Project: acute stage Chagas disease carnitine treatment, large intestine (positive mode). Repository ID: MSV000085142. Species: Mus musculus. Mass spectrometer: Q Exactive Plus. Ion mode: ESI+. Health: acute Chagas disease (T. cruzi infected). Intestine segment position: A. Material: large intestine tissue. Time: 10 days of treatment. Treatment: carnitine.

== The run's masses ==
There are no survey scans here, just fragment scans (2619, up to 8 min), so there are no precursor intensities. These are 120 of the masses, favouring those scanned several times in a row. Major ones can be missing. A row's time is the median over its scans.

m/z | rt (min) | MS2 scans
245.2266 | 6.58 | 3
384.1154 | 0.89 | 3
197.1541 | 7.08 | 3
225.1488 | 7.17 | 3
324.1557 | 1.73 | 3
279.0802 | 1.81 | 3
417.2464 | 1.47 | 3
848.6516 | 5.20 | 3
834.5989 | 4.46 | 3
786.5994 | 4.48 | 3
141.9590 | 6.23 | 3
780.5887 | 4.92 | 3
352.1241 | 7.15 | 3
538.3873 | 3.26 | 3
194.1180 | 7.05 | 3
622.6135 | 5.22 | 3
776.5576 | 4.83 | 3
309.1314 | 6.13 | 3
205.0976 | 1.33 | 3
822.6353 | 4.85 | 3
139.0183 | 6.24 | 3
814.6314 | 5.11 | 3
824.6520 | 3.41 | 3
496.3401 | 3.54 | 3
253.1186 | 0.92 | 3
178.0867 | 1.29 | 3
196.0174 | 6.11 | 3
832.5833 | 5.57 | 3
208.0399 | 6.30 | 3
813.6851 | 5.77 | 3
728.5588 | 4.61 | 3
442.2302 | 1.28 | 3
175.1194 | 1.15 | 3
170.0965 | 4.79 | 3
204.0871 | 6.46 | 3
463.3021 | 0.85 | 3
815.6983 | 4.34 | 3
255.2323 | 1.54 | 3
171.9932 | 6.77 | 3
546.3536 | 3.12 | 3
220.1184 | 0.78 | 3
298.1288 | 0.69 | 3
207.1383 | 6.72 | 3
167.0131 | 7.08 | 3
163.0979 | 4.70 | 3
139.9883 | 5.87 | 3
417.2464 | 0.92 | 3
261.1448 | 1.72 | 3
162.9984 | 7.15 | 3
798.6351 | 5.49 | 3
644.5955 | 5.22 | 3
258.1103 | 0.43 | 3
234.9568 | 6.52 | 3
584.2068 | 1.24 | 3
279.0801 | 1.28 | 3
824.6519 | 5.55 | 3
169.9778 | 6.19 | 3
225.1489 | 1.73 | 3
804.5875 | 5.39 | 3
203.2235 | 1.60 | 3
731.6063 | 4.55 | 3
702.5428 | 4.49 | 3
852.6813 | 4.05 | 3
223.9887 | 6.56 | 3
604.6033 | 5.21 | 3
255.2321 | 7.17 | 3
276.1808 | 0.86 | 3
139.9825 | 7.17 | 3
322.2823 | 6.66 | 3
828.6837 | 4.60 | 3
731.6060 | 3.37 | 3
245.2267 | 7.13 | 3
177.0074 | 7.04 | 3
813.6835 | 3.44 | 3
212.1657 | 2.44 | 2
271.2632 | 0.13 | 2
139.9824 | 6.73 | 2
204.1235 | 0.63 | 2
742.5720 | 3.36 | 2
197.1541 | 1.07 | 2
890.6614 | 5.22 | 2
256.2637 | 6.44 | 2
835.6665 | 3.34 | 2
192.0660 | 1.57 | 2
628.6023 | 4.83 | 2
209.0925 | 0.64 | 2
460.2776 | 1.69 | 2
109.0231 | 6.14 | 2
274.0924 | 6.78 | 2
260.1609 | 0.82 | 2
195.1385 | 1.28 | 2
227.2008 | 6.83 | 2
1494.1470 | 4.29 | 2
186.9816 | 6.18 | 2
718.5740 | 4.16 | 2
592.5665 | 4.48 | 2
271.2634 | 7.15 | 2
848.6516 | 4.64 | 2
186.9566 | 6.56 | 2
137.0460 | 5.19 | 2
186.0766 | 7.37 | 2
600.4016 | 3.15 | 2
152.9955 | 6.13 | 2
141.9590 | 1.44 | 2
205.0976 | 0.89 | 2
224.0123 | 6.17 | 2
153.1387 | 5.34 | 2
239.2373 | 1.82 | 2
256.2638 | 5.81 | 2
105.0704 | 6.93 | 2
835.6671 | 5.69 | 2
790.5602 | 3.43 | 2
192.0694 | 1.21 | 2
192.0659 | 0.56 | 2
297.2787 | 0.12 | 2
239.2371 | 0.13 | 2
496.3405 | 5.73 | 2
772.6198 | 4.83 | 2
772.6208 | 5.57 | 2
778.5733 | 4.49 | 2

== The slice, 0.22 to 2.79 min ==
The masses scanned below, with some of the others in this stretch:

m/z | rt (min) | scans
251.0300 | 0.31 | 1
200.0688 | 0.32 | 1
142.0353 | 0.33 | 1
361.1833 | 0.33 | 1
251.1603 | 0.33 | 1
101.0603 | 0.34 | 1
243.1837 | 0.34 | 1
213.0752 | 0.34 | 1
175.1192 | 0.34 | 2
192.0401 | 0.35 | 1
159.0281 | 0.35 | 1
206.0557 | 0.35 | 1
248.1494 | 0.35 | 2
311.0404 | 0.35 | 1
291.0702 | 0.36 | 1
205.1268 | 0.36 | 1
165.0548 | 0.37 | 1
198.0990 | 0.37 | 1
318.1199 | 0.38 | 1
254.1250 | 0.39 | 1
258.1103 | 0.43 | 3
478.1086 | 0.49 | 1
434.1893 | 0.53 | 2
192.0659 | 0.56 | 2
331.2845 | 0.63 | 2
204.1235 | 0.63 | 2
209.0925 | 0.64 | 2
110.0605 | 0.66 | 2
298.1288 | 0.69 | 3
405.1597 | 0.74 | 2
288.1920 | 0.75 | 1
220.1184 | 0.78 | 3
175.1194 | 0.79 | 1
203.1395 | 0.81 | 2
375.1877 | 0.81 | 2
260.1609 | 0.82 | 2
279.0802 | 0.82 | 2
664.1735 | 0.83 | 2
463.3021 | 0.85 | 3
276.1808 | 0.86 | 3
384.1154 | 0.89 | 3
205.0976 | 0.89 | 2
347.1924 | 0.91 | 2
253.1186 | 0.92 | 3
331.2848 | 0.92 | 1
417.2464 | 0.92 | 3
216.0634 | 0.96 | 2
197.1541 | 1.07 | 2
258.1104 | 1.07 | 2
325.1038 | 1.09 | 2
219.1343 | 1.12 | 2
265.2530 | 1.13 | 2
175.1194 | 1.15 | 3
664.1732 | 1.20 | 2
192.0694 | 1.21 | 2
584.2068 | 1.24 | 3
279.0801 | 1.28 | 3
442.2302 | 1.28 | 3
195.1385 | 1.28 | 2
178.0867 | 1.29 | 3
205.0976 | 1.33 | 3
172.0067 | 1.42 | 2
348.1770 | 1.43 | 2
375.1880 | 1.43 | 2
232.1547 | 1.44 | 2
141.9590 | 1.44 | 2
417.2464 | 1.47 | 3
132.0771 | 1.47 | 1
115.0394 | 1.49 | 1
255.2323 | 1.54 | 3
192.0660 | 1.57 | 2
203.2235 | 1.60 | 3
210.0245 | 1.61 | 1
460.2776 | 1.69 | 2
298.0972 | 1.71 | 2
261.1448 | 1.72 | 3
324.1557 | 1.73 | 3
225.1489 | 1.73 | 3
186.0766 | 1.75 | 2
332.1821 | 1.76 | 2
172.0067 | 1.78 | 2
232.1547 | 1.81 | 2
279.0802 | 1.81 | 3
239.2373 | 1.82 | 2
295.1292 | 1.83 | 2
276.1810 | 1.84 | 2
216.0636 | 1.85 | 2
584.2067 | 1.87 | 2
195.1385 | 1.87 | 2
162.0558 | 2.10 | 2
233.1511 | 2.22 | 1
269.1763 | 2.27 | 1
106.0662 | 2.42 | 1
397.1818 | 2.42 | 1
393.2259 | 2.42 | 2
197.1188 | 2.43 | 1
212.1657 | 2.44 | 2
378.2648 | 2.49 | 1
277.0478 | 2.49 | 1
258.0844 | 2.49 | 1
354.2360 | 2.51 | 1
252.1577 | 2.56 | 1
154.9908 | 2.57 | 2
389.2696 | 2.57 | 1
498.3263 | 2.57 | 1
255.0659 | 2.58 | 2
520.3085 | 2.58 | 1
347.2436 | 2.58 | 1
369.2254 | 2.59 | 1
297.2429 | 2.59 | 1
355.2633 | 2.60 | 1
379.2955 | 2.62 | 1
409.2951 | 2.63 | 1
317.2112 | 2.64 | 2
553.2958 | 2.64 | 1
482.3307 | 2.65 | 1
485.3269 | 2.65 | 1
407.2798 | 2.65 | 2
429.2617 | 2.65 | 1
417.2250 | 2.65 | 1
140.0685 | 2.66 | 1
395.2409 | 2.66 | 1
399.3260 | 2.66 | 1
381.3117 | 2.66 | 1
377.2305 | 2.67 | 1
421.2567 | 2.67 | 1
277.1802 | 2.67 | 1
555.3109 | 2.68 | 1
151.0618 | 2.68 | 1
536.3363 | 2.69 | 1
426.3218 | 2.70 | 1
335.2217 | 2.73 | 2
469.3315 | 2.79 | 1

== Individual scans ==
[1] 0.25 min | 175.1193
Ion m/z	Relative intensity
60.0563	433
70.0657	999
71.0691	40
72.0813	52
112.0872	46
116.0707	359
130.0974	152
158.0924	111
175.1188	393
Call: C6H14N4O2, seen as [M+H]+. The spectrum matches Arginine, N=C(N)NCCCC(N)C(=O)O (MSI level 2). Class: Carboxylic acids and derivatives.
Fragment ions: 175.1188: C6H15N4O2+ precursor; 158.0924: C6H12N3O2+; 130.0974: C5H12N3O+; 116.0707: C5H10NO2+; 112.0872: C5H10N3+; 72.0813: C4H10N+; 70.0657: C4H8N+

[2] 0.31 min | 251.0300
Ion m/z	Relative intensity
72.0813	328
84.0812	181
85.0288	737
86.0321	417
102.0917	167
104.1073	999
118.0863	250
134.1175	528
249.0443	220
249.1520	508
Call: By mass alone: 85.0288 C4H5O2+.

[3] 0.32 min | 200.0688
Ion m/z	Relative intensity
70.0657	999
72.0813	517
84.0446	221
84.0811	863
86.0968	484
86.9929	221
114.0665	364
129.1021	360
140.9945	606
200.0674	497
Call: Ion formula probably C7H15KNO3+. Another ion of the same compound would help confirm this.
Fragment ions: 200.0674: C7H15KNO3+ precursor; 140.9945: C4H6KO3+; 86.0968: C5H12N+; 84.0811: C5H10N+; 84.0446: C4H6NO+; 72.0813: C4H10N+; 70.0657: C4H8N+

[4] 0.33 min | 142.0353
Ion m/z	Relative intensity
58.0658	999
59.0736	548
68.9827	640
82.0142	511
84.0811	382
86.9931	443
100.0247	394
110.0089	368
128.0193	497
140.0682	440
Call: Mass differences fit CH4O to 110.0089, C2H2O to 100.0247, C2H4O2 to 82.0142.

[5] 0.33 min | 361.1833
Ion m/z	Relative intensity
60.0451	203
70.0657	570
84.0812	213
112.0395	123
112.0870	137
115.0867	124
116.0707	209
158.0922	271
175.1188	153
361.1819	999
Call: Ion formula probably C13H25N6O6+.
Fragment ions: 361.1819: C13H25N6O6+ precursor; 175.1188: C6H15N4O2+; 158.0922: C6H12N3O2+; 116.0707: C5H10NO2+; 115.0867: C5H11N2O+; 112.0870: C5H10N3+; 112.0395: C5H6NO2+; 84.0812: C5H10N+; 70.0657: C4H8N+; 60.0451: C2H6NO+

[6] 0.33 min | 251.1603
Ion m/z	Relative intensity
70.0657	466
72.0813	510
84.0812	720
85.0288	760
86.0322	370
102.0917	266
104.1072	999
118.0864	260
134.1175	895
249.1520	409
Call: Ion formula probably C10H23N2O5+.
Fragment ions: 134.1175: C6H16NO2+; 118.0864: C5H12NO2+; 104.1072: C5H14NO+; 102.0917: C5H12NO+; 85.0288: C4H5O2+; 84.0812: C5H10N+; 72.0813: C4H10N+; 70.0657: C4H8N+

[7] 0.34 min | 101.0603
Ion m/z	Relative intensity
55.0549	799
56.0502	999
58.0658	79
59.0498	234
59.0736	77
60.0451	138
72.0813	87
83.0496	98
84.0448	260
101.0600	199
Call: Likely formula C5H8O2 ([M+H]+, ion C5H9O2+).

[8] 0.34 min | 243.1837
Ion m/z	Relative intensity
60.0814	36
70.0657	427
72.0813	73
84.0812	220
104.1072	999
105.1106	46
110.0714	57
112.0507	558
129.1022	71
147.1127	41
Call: By mass alone: 112.0507 C4H6N3O+, 110.0714 C5H8N3+, 104.1072 C5H14NO+, 84.0812 C5H10N+, 72.0813 C4H10N+, 70.0657 C4H8N+.

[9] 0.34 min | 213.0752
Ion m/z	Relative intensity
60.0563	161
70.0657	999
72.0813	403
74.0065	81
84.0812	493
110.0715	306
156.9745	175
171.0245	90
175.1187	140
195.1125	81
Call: Elutes with scan 1, and together they fit one molecule, C6H14N4O2, as [M+H]+ there and [M+K]+ here. [M+K]+ of C6H14N4O2; best candidate, uncertain: Arginine, NC(N)=NCCCC(N)C(=O)O. Another ion of the same compound would help confirm this.
Fragment ions: 110.0715: C5H8N3+; 84.0812: C5H10N+; 72.0813: C4H10N+; 70.0657: C4H8N+

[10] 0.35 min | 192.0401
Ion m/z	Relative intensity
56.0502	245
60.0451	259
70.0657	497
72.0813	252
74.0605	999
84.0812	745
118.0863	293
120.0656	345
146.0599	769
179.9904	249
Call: By mass alone: 60.0451 C2H6NO+, 56.0502 C3H6N+.

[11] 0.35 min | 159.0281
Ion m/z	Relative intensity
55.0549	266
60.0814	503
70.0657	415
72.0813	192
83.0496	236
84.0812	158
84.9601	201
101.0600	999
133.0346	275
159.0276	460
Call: By mass alone: 83.0496 C5H7O+, 55.0549 C4H7+.

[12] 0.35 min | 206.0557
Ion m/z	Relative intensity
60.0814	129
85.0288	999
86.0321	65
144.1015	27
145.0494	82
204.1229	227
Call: Ion formula probably C5H14NNaO4P+. Another ion of the same compound would help confirm this.

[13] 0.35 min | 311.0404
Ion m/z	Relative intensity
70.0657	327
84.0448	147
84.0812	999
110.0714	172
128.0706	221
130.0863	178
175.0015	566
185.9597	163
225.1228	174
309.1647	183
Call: By mass alone: 110.0714 C5H8N3+, 84.0812 C5H10N+, 84.0448 C4H6NO+, 70.0657 C4H8N+.

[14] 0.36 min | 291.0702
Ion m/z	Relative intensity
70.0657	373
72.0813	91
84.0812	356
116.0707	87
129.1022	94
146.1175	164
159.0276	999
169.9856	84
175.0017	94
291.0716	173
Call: [M+Na]+ of C10H12N4O5; best candidate, uncertain: Inosine, O=c1nc[nH]c2c1ncn2C1OC(CO)C(O)C1O. Class: Purine nucleosides.
Candidates for C10H12N4O5 [M+Na]+, with the chance of each: Inosine, O=c1nc[nH]c2c1ncn2C1OC(CO)C(O)C1O: 0.64; 2-(hydroxymethyl)-5-(7H-purin-6-yloxy)oxolane-3,4-diol, OCC1OC(Oc2ncnc3nc[nH]c23)C(O)C1O: 0.04; none of these: 0.32
Fragment ions: 291.0716: C10H12N4NaO5+ precursor; 159.0276: C5H4N4NaO+; 116.0707: C5H10NO2+; 84.0812: C5H10N+; 72.0813: C4H10N+; 70.0657: C4H8N+

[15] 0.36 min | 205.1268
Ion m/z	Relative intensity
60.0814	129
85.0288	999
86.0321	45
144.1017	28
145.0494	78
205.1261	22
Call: Composition C9H18NO4+; not identified further. Class: Carboxylic acids and derivatives. The selected precursor is its M+1 isotope peak.

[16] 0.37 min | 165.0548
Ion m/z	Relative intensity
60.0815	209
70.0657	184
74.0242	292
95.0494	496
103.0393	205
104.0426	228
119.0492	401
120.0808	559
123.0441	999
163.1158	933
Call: Mass differences fit C2H2O to 123.0441, CH2O2 to 119.0492. By mass alone: 95.0494 C6H7O+, 60.0815 C3H10N+.

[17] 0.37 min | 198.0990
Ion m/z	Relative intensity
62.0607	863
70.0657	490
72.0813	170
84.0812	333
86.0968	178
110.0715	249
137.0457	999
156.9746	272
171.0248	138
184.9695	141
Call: By mass alone: 110.0715 C5H8N3+, 86.0968 C5H12N+, 72.0813 C4H10N+, 70.0657 C4H8N+, 62.0607 C2H8NO+.

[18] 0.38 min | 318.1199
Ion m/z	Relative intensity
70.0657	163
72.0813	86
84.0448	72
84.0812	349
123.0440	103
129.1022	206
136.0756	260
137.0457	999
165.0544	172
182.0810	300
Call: By mass alone: 84.0812 C5H10N+, 84.0448 C4H6NO+, 72.0813 C4H10N+, 70.0657 C4H8N+.

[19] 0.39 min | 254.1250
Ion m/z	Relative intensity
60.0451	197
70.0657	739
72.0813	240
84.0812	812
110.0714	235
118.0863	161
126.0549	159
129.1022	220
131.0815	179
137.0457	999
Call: [M+NH4]+ of C10H12N4O3; best candidate, uncertain: Didanosine, O=c1nc[nH]c2c1ncn2C1CCC(CO)O1.
Candidates for C10H12N4O3 [M+NH4]+, with the chance of each: Didanosine, O=c1nc[nH]c2c1ncn2C1CCC(CO)O1: 0.64; none of these: 0.36
Fragment ions: 137.0457: C5H5N4O+; 131.0815: C5H11N2O2+; 129.1022: C6H13N2O+; 126.0549: C6H8NO2+; 118.0863: C5H12NO2+; 110.0714: C5H8N3+; 84.0812: C5H10N+; 72.0813: C4H10N+; 70.0657: C4H8N+; 60.0451: C2H6NO+

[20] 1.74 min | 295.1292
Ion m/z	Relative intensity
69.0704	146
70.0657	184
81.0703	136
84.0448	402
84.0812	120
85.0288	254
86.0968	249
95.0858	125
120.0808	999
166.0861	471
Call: Likely Glutamylphenylalanine, NC(CCC(=O)NC(Cc1ccccc1)C(=O)O)C(=O)O (C14H18N2O5, [M+H]+). Class: Carboxylic acids and derivatives.
Candidates for C14H18N2O5 [M+H]+, with the chance of each: Glutamylphenylalanine, NC(CCC(=O)NC(Cc1ccccc1)C(=O)O)C(=O)O: 0.84; none of these: 0.16
Fragment ions: 166.0861: C9H12NO2+; 120.0808: C8H10N+ phenylalanine immonium; 95.0858: C7H11+; 86.0968: C5H12N+; 85.0288: C4H5O2+; 84.0812: C5H10N+; 84.0448: C4H6NO+; 81.0703: C6H9+; 70.0657: C4H8N+; 69.0704: C5H9+

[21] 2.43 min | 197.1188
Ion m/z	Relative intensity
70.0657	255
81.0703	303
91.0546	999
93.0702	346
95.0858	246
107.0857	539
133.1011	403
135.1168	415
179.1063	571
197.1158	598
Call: By mass alone: 135.1168 C10H15+, 133.1011 C10H13+, 107.0857 C8H11+, 95.0858 C7H11+, 93.0702 C7H9+, 91.0546 C7H7+, 81.0703 C6H9+.

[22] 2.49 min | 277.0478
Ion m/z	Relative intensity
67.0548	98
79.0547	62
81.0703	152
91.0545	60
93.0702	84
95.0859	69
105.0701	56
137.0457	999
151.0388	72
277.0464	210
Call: By mass alone: 105.0701 C8H9+, 95.0859 C7H11+, 93.0702 C7H9+, 91.0545 C7H7+, 81.0703 C6H9+, 79.0547 C6H7+, 67.0548 C5H7+. Formula candidates: C11H18O2PS2+ 0.27; C13H13N2OS2+ 0.08.

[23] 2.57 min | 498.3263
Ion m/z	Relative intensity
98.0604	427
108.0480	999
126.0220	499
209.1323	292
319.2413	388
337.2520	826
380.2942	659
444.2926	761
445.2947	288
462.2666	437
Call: Likely CC(CCC(=O)NCCS(C)=O)C1CCC2C3C(O)CC4CC(O)CCC4(C)C3CC(O)C12C (C27H47NO5S, [M+H]+). Class: Steroids and steroid derivatives.
Candidates for C27H47NO5S [M+H]+, with the chance of each: CC(CCC(=O)NCCS(C)=O)C1CCC2C3C(O)CC4CC(O)CCC4(C)C3CC(O)C12C: 0.71; none of these: 0.29
Fragment ions: 444.2926: C27H42NO2S+; 380.2942: C26H38NO+; 337.2520: C24H33O+; 319.2413: C24H31+; 209.1323: C16H17+; 126.0220: C2H8NO3S+; 108.0480: C3H10NOS+; 98.0604: C5H8NO+

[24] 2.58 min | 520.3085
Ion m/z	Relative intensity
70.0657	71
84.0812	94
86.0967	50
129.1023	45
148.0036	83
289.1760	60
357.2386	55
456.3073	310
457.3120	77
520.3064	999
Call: Elutes with scan 23, and the two masses fit one molecule, C27H47NO5S, as [M+H]+ there and [M+Na]+ here. The ion is then C27H47NNaO5S+.
Candidates for C27H47NO5S [M+Na]+, with the chance of each: CC(CCC(=O)NCCS(C)=O)C1CCC2C3C(O)CC4CC(O)CCC4(C)C3CC(O)C12C: 0.07; CC1CCC2(C)C(C1)CC(O)C1C2CCC2(C)C(C(C)CCC(=O)NCCS(=O)(=O)O)CCC12: 0.03; none of these: 0.90
Fragment ions: 520.3064: C27H47NNaO5S+ precursor; 456.3073: C26H43NNaO4+; 86.0967: C5H12N+; 84.0812: C5H10N+; 70.0657: C4H8N+

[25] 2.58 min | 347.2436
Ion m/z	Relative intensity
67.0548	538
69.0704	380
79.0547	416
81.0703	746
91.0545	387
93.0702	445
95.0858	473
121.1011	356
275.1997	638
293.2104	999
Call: By mass alone: 121.1011 C9H13+, 95.0858 C7H11+, 93.0702 C7H9+, 91.0545 C7H7+, 81.0703 C6H9+, 79.0547 C6H7+, 69.0704 C5H9+, 67.0548 C5H7+.

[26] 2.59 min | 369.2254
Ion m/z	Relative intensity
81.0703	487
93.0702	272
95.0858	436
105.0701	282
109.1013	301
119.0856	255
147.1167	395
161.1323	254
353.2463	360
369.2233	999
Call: By mass alone: 161.1323 C12H17+, 147.1167 C11H15+, 119.0856 C9H11+, 109.1013 C8H13+, 105.0701 C8H9+, 95.0858 C7H11+, 93.0702 C7H9+, 81.0703 C6H9+.

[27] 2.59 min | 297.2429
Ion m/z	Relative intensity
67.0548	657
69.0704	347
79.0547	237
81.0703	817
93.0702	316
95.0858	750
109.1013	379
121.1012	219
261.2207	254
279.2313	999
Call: Tentatively the lipid FA 18:1;O2 (C18H34O4, [M+H-H2O]+).
Fragment ions: 279.2313: C18H31O2+; 261.2207: C18H29O+; 121.1012: C9H13+; 109.1013: C8H13+; 95.0858: C7H11+; 93.0702: C7H9+; 81.0703: C6H9+; 79.0547: C6H7+; 69.0704: C5H9+; 67.0548: C5H7+

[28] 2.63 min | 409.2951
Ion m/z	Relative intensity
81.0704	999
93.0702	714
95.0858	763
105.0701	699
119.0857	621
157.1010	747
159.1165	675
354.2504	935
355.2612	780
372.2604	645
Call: By mass alone: 159.1165 C12H15+, 157.1010 C12H13+, 119.0857 C9H11+, 105.0701 C8H9+, 95.0858 C7H11+, 93.0702 C7H9+, 81.0704 C6H9+.

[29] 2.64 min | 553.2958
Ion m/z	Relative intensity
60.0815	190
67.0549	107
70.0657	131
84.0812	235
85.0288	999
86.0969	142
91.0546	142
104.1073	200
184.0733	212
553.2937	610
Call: Ion formula probably C23H42N6NaO8+. The call may need more than this one scan.
Fragment ions: 553.2937: C23H42N6NaO8+ precursor; 104.1073: C5H14NO+; 91.0546: C7H7+; 86.0969: C5H12N+; 85.0288: C4H5O2+; 84.0812: C5H10N+; 70.0657: C4H8N+; 67.0549: C5H7+; 60.0815: C3H10N+

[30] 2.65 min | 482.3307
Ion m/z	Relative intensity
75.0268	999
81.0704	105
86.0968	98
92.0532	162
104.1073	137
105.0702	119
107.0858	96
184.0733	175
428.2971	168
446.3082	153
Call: Ion formula probably C27H48NO4S+. Class: Steroids and steroid derivatives. A better scan would help confirm this.
Fragment ions: 446.3082: C27H44NO2S+; 428.2971: C27H42NOS+; 107.0858: C8H11+; 105.0702: C8H9+; 104.1073: C5H14NO+; 92.0532: C3H10NS+; 86.0968: C5H12N+; 81.0704: C6H9+; 75.0268: C3H7S+

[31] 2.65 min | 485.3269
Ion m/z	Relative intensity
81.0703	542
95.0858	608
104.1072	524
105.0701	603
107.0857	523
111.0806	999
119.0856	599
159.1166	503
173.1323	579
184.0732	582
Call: By mass alone: 173.1323 C13H17+, 159.1166 C12H15+, 119.0856 C9H11+, 107.0857 C8H11+, 105.0701 C8H9+, 104.1072 C5H14NO+, 95.0858 C7H11+, 81.0703 C6H9+. Formula candidates: C31H41N4O+ 0.26.

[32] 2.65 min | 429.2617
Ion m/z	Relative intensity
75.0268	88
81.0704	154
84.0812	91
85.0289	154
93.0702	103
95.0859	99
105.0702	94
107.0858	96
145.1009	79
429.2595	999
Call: By mass alone: 145.1009 C11H13+, 107.0858 C8H11+, 105.0702 C8H9+, 95.0859 C7H11+, 93.0702 C7H9+, 85.0289 C4H5O2+, 84.0812 C5H10N+, 81.0704 C6H9+. Formula candidates: C22H41N2O2S2+ 0.08.

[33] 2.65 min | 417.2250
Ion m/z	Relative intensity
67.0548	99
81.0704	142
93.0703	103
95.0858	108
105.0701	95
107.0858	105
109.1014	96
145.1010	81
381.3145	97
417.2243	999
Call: Formula candidates: C23H28F3N4+ 0.62. If right, neutral C23H27F3N4, [M+H]+. If C23H28F3N4+: assigned ions: 145.1010 C11H13+, 109.1014 C8H13+, 107.0858 C8H11+, 105.0701 C8H9+, 95.0858 C7H11+, 93.0703 C7H9+, 81.0704 C6H9+, 67.0548 C5H7+.

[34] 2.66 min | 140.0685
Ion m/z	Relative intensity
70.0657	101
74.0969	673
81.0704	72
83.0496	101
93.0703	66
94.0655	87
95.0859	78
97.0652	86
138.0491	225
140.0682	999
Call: Ion formula probably C5H11NNaO2+. The call may need more than this one scan.

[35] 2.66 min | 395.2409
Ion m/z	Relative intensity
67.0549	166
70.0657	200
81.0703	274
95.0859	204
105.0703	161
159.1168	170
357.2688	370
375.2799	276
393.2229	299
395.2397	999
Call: By mass alone: 159.1168 C12H15+, 105.0703 C8H9+, 95.0859 C7H11+, 81.0703 C6H9+, 70.0657 C4H8N+, 67.0549 C5H7+.

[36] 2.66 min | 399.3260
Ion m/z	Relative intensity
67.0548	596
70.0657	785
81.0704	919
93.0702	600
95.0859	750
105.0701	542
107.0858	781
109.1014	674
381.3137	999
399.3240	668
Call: By mass alone: 109.1014 C8H13+, 107.0858 C8H11+, 105.0701 C8H9+, 95.0859 C7H11+, 93.0702 C7H9+, 81.0704 C6H9+, 70.0657 C4H8N+, 67.0548 C5H7+.

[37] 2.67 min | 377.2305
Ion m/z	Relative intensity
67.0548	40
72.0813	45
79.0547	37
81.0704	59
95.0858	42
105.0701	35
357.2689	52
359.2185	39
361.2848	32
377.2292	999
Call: By mass alone: 105.0701 C8H9+, 95.0858 C7H11+, 81.0704 C6H9+, 79.0547 C6H7+, 72.0813 C4H10N+, 67.0548 C5H7+.

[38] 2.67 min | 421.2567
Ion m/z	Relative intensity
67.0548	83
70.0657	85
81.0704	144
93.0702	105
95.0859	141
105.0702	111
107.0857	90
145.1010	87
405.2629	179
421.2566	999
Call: By mass alone: 145.1010 C11H13+, 107.0857 C8H11+, 105.0702 C8H9+, 95.0859 C7H11+, 93.0702 C7H9+, 81.0704 C6H9+, 70.0657 C4H8N+, 67.0548 C5H7+.

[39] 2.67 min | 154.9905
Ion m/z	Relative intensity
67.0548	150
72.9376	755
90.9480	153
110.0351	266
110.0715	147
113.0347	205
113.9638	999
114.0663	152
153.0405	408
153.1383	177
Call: Probably not a sample metabolite as such: iron adduct ion, FeC4H7N2O+.

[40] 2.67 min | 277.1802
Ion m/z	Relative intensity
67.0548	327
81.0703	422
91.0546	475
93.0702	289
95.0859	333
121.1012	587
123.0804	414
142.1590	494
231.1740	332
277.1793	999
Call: Mass differences fit CH2O2 to 231.1740. By mass alone: 142.1590 C9H20N+, 121.1012 C9H13+, 95.0859 C7H11+, 93.0702 C7H9+, 91.0546 C7H7+, 81.0703 C6H9+, 67.0548 C5H7+.

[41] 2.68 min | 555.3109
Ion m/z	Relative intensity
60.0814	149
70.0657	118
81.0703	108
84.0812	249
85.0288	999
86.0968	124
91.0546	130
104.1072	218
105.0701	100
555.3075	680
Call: Ion formula probably C26H48N2NaO7S+. Another ion of the same compound would help confirm this.
Fragment ions: 555.3075: C26H48N2NaO7S+ precursor; 105.0701: C8H9+; 104.1072: C5H14NO+; 91.0546: C7H7+; 86.0968: C5H12N+; 85.0288: C4H5O2+; 84.0812: C5H10N+; 81.0703: C6H9+; 70.0657: C4H8N+; 60.0814: C3H10N+

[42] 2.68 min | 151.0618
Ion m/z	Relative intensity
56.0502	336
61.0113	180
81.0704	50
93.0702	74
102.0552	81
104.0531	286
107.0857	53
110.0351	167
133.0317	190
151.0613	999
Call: Composition C6H7N4O+; not identified further.

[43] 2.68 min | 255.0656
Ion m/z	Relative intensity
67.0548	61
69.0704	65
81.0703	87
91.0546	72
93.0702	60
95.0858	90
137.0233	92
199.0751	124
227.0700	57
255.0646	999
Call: Likely formula C15H10O4 ([M+H]+, ion C15H11O4+).

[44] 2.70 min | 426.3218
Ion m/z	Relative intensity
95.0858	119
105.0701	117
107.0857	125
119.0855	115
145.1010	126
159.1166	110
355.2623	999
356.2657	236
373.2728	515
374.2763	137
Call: Level 2: cholic acid | C24H40O5 | [M+NH4]+ | CC(CCC(=O)O)C1CCC2C3C(O)CC4CC(O)CCC4(C)C3CC(O)C12C. Compound class: Steroids and steroid derivatives.
Fragment ions: 373.2728: C24H37O3+; 355.2623: C24H35O2+; 159.1166: C12H15+; 145.1010: C11H13+; 119.0855: C9H11+; 107.0857: C8H11+; 105.0701: C8H9+; 95.0858: C7H11+

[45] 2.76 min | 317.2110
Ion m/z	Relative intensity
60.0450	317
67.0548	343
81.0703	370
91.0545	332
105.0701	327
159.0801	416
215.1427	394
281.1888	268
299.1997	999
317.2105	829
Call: Composition C20H29O3+; not identified further.
Fragment ions: 317.2105: C20H29O3+ precursor; 299.1997: C20H27O2+; 215.1427: C15H19O+; 159.0801: C11H11O+; 105.0701: C8H9+; 91.0545: C7H7+; 81.0703: C6H9+; 67.0548: C5H7+

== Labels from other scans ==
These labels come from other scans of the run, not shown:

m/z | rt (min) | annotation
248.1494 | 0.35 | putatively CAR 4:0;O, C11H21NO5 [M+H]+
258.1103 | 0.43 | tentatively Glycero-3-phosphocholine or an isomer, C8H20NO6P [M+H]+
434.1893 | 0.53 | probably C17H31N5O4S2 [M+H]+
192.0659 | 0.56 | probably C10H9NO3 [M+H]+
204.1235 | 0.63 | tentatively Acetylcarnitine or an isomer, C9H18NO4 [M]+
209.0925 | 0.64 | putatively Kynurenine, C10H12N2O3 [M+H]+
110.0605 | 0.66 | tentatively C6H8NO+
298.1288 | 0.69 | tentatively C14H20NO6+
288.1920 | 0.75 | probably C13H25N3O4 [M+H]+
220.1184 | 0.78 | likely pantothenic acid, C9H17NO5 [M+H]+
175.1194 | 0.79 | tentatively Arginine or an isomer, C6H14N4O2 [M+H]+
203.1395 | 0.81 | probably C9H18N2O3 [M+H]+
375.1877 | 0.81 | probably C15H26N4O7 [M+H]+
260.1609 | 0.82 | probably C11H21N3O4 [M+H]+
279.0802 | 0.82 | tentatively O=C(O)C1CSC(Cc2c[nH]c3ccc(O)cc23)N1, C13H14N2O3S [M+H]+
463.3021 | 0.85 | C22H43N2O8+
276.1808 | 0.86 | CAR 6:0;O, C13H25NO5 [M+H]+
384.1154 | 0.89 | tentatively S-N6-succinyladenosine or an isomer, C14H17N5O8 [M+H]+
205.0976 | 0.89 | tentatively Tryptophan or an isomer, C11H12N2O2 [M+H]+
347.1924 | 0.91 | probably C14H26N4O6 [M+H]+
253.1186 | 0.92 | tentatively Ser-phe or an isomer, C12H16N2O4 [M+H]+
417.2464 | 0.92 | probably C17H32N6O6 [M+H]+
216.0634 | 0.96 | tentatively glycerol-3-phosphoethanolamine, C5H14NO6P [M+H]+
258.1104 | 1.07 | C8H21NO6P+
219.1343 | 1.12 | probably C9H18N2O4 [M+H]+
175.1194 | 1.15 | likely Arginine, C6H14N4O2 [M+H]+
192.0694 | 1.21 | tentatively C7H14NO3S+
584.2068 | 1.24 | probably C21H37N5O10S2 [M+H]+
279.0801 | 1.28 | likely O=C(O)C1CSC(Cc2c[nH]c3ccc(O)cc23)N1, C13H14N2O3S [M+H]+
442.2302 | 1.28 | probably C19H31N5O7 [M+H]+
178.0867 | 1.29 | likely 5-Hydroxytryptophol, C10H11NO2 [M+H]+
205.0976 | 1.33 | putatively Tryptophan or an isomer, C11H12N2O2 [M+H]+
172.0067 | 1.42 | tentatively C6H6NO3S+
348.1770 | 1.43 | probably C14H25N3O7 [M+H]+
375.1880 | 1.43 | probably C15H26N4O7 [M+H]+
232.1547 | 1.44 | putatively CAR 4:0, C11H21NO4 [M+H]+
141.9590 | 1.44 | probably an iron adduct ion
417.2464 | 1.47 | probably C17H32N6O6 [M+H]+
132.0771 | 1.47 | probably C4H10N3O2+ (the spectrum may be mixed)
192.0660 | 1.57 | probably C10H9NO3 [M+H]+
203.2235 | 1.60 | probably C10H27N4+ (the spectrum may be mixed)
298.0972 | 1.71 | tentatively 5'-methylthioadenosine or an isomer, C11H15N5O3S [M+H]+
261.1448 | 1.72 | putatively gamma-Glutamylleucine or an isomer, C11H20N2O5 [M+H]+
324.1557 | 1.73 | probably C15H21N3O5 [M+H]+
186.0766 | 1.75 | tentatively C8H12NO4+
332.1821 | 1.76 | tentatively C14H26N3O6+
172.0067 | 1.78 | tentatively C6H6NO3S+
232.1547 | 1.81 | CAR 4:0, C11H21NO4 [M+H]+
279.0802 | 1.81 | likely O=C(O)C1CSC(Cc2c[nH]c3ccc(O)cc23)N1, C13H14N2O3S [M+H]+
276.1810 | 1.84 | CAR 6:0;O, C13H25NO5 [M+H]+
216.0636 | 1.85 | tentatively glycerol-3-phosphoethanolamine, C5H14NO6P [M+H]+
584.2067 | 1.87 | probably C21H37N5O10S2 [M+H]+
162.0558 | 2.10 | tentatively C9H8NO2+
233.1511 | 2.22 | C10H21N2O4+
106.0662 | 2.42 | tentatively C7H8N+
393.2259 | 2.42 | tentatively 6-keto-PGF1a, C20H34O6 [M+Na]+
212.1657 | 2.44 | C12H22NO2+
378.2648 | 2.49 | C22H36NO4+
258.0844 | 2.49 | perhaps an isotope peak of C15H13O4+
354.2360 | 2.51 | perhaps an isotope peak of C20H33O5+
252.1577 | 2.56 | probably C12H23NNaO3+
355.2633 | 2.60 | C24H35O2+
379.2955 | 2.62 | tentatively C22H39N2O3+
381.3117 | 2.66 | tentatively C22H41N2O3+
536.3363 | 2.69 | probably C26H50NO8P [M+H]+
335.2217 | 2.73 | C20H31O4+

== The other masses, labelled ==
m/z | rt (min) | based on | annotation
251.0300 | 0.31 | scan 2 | unassigned
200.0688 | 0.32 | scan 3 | tentatively C7H15KNO3+
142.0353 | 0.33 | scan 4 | unassigned
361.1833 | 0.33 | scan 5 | tentatively C13H25N6O6+
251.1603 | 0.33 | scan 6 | tentatively C10H23N2O5+
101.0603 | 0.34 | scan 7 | probably C5H8O2 [M+H]+
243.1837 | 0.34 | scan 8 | unassigned
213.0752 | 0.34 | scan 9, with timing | probably [M+K]+ of the molecule that gives 175.1192 (putatively Arginine)
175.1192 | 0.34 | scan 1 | putatively Arginine, C6H14N4O2 [M+H]+
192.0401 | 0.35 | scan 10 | unassigned
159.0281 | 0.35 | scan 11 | unassigned
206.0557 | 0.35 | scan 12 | tentatively C5H14NNaO4P+
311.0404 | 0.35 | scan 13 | unassigned
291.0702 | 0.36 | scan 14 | tentatively Inosine, C10H12N4O5 [M+Na]+
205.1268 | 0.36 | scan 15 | perhaps an isotope peak of C9H18NO4+
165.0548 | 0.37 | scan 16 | unassigned
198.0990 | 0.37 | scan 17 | unassigned
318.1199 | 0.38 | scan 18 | unassigned
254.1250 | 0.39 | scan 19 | tentatively Didanosine, C10H12N4O3 [M+NH4]+
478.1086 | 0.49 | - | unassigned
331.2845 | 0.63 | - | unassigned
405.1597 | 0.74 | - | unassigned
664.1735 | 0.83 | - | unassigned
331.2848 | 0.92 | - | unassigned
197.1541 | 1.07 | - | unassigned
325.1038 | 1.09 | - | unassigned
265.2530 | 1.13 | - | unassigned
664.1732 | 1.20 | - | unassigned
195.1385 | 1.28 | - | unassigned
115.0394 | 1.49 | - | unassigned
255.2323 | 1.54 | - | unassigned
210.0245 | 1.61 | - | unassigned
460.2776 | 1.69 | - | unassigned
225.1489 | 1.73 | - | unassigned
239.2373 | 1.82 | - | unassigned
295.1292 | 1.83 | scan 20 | likely Glutamylphenylalanine, C14H18N2O5 [M+H]+
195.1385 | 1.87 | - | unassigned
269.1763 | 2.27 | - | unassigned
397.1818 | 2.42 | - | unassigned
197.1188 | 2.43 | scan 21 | unassigned
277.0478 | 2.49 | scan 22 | unassigned
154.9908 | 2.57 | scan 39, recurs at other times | probably an iron adduct ion (perhaps background, or a peak's tail)
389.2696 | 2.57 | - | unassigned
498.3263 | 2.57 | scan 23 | likely CC(CCC(=O)NCCS(C)=O)C1CCC2C3C(O)CC4CC(O)CCC4(C)C3CC(O)C12C, C27H47NO5S [M+H]+
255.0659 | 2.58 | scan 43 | probably C15H10O4 [M+H]+
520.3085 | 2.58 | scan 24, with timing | probably [M+Na]+ of the molecule that gives 498.3263 (C27H47NO5S)
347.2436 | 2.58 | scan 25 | unassigned
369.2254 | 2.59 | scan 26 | unassigned
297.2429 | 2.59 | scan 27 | tentatively FA 18:1;O2, C18H34O4 [M+H-H2O]+
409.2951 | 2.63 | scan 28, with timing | probably [M+H]+ of the molecule that gives 426.3218 (putatively cholic acid)
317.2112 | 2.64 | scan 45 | C20H29O3+
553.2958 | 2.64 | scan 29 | tentatively C23H42N6NaO8+
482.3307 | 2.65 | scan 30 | tentatively C27H48NO4S+
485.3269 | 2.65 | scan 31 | unassigned
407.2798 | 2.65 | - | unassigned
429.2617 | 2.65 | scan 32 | unassigned
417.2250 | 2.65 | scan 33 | unassigned
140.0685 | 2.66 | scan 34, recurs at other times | tentatively C5H11NNaO2+ (perhaps background, or a peak's tail)
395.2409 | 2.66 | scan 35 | unassigned
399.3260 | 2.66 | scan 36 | unassigned
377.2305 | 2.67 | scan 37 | unassigned
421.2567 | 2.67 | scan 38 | unassigned
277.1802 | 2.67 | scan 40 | unassigned
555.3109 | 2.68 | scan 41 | tentatively C26H48N2NaO7S+
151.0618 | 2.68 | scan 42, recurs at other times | probably C6H7N4O+ (perhaps background, or a peak's tail)
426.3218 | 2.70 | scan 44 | putatively cholic acid, C24H40O5 [M+NH4]+
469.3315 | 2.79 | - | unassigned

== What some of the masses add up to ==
- At 0.34 min, 2 masses probably come from one molecule, putatively Arginine (C6H14N4O2): 175.1192 [M+H]+ and 213.0752 [M+K]+.
- At 2.57 min, 2 masses probably come from one molecule, likely CC(CCC(=O)NCCS(C)=O)C1CCC2C3C(O)CC4CC(O)CCC4(C)C3CC(O)C12C (C27H47NO5S): 498.3263 [M+H]+ and 520.3085 [M+Na]+.
- At 2.70 min, 2 masses probably come from one molecule, putatively cholic acid (C24H40O5): 426.3218 [M+NH4]+ and 409.2951 [M+H]+.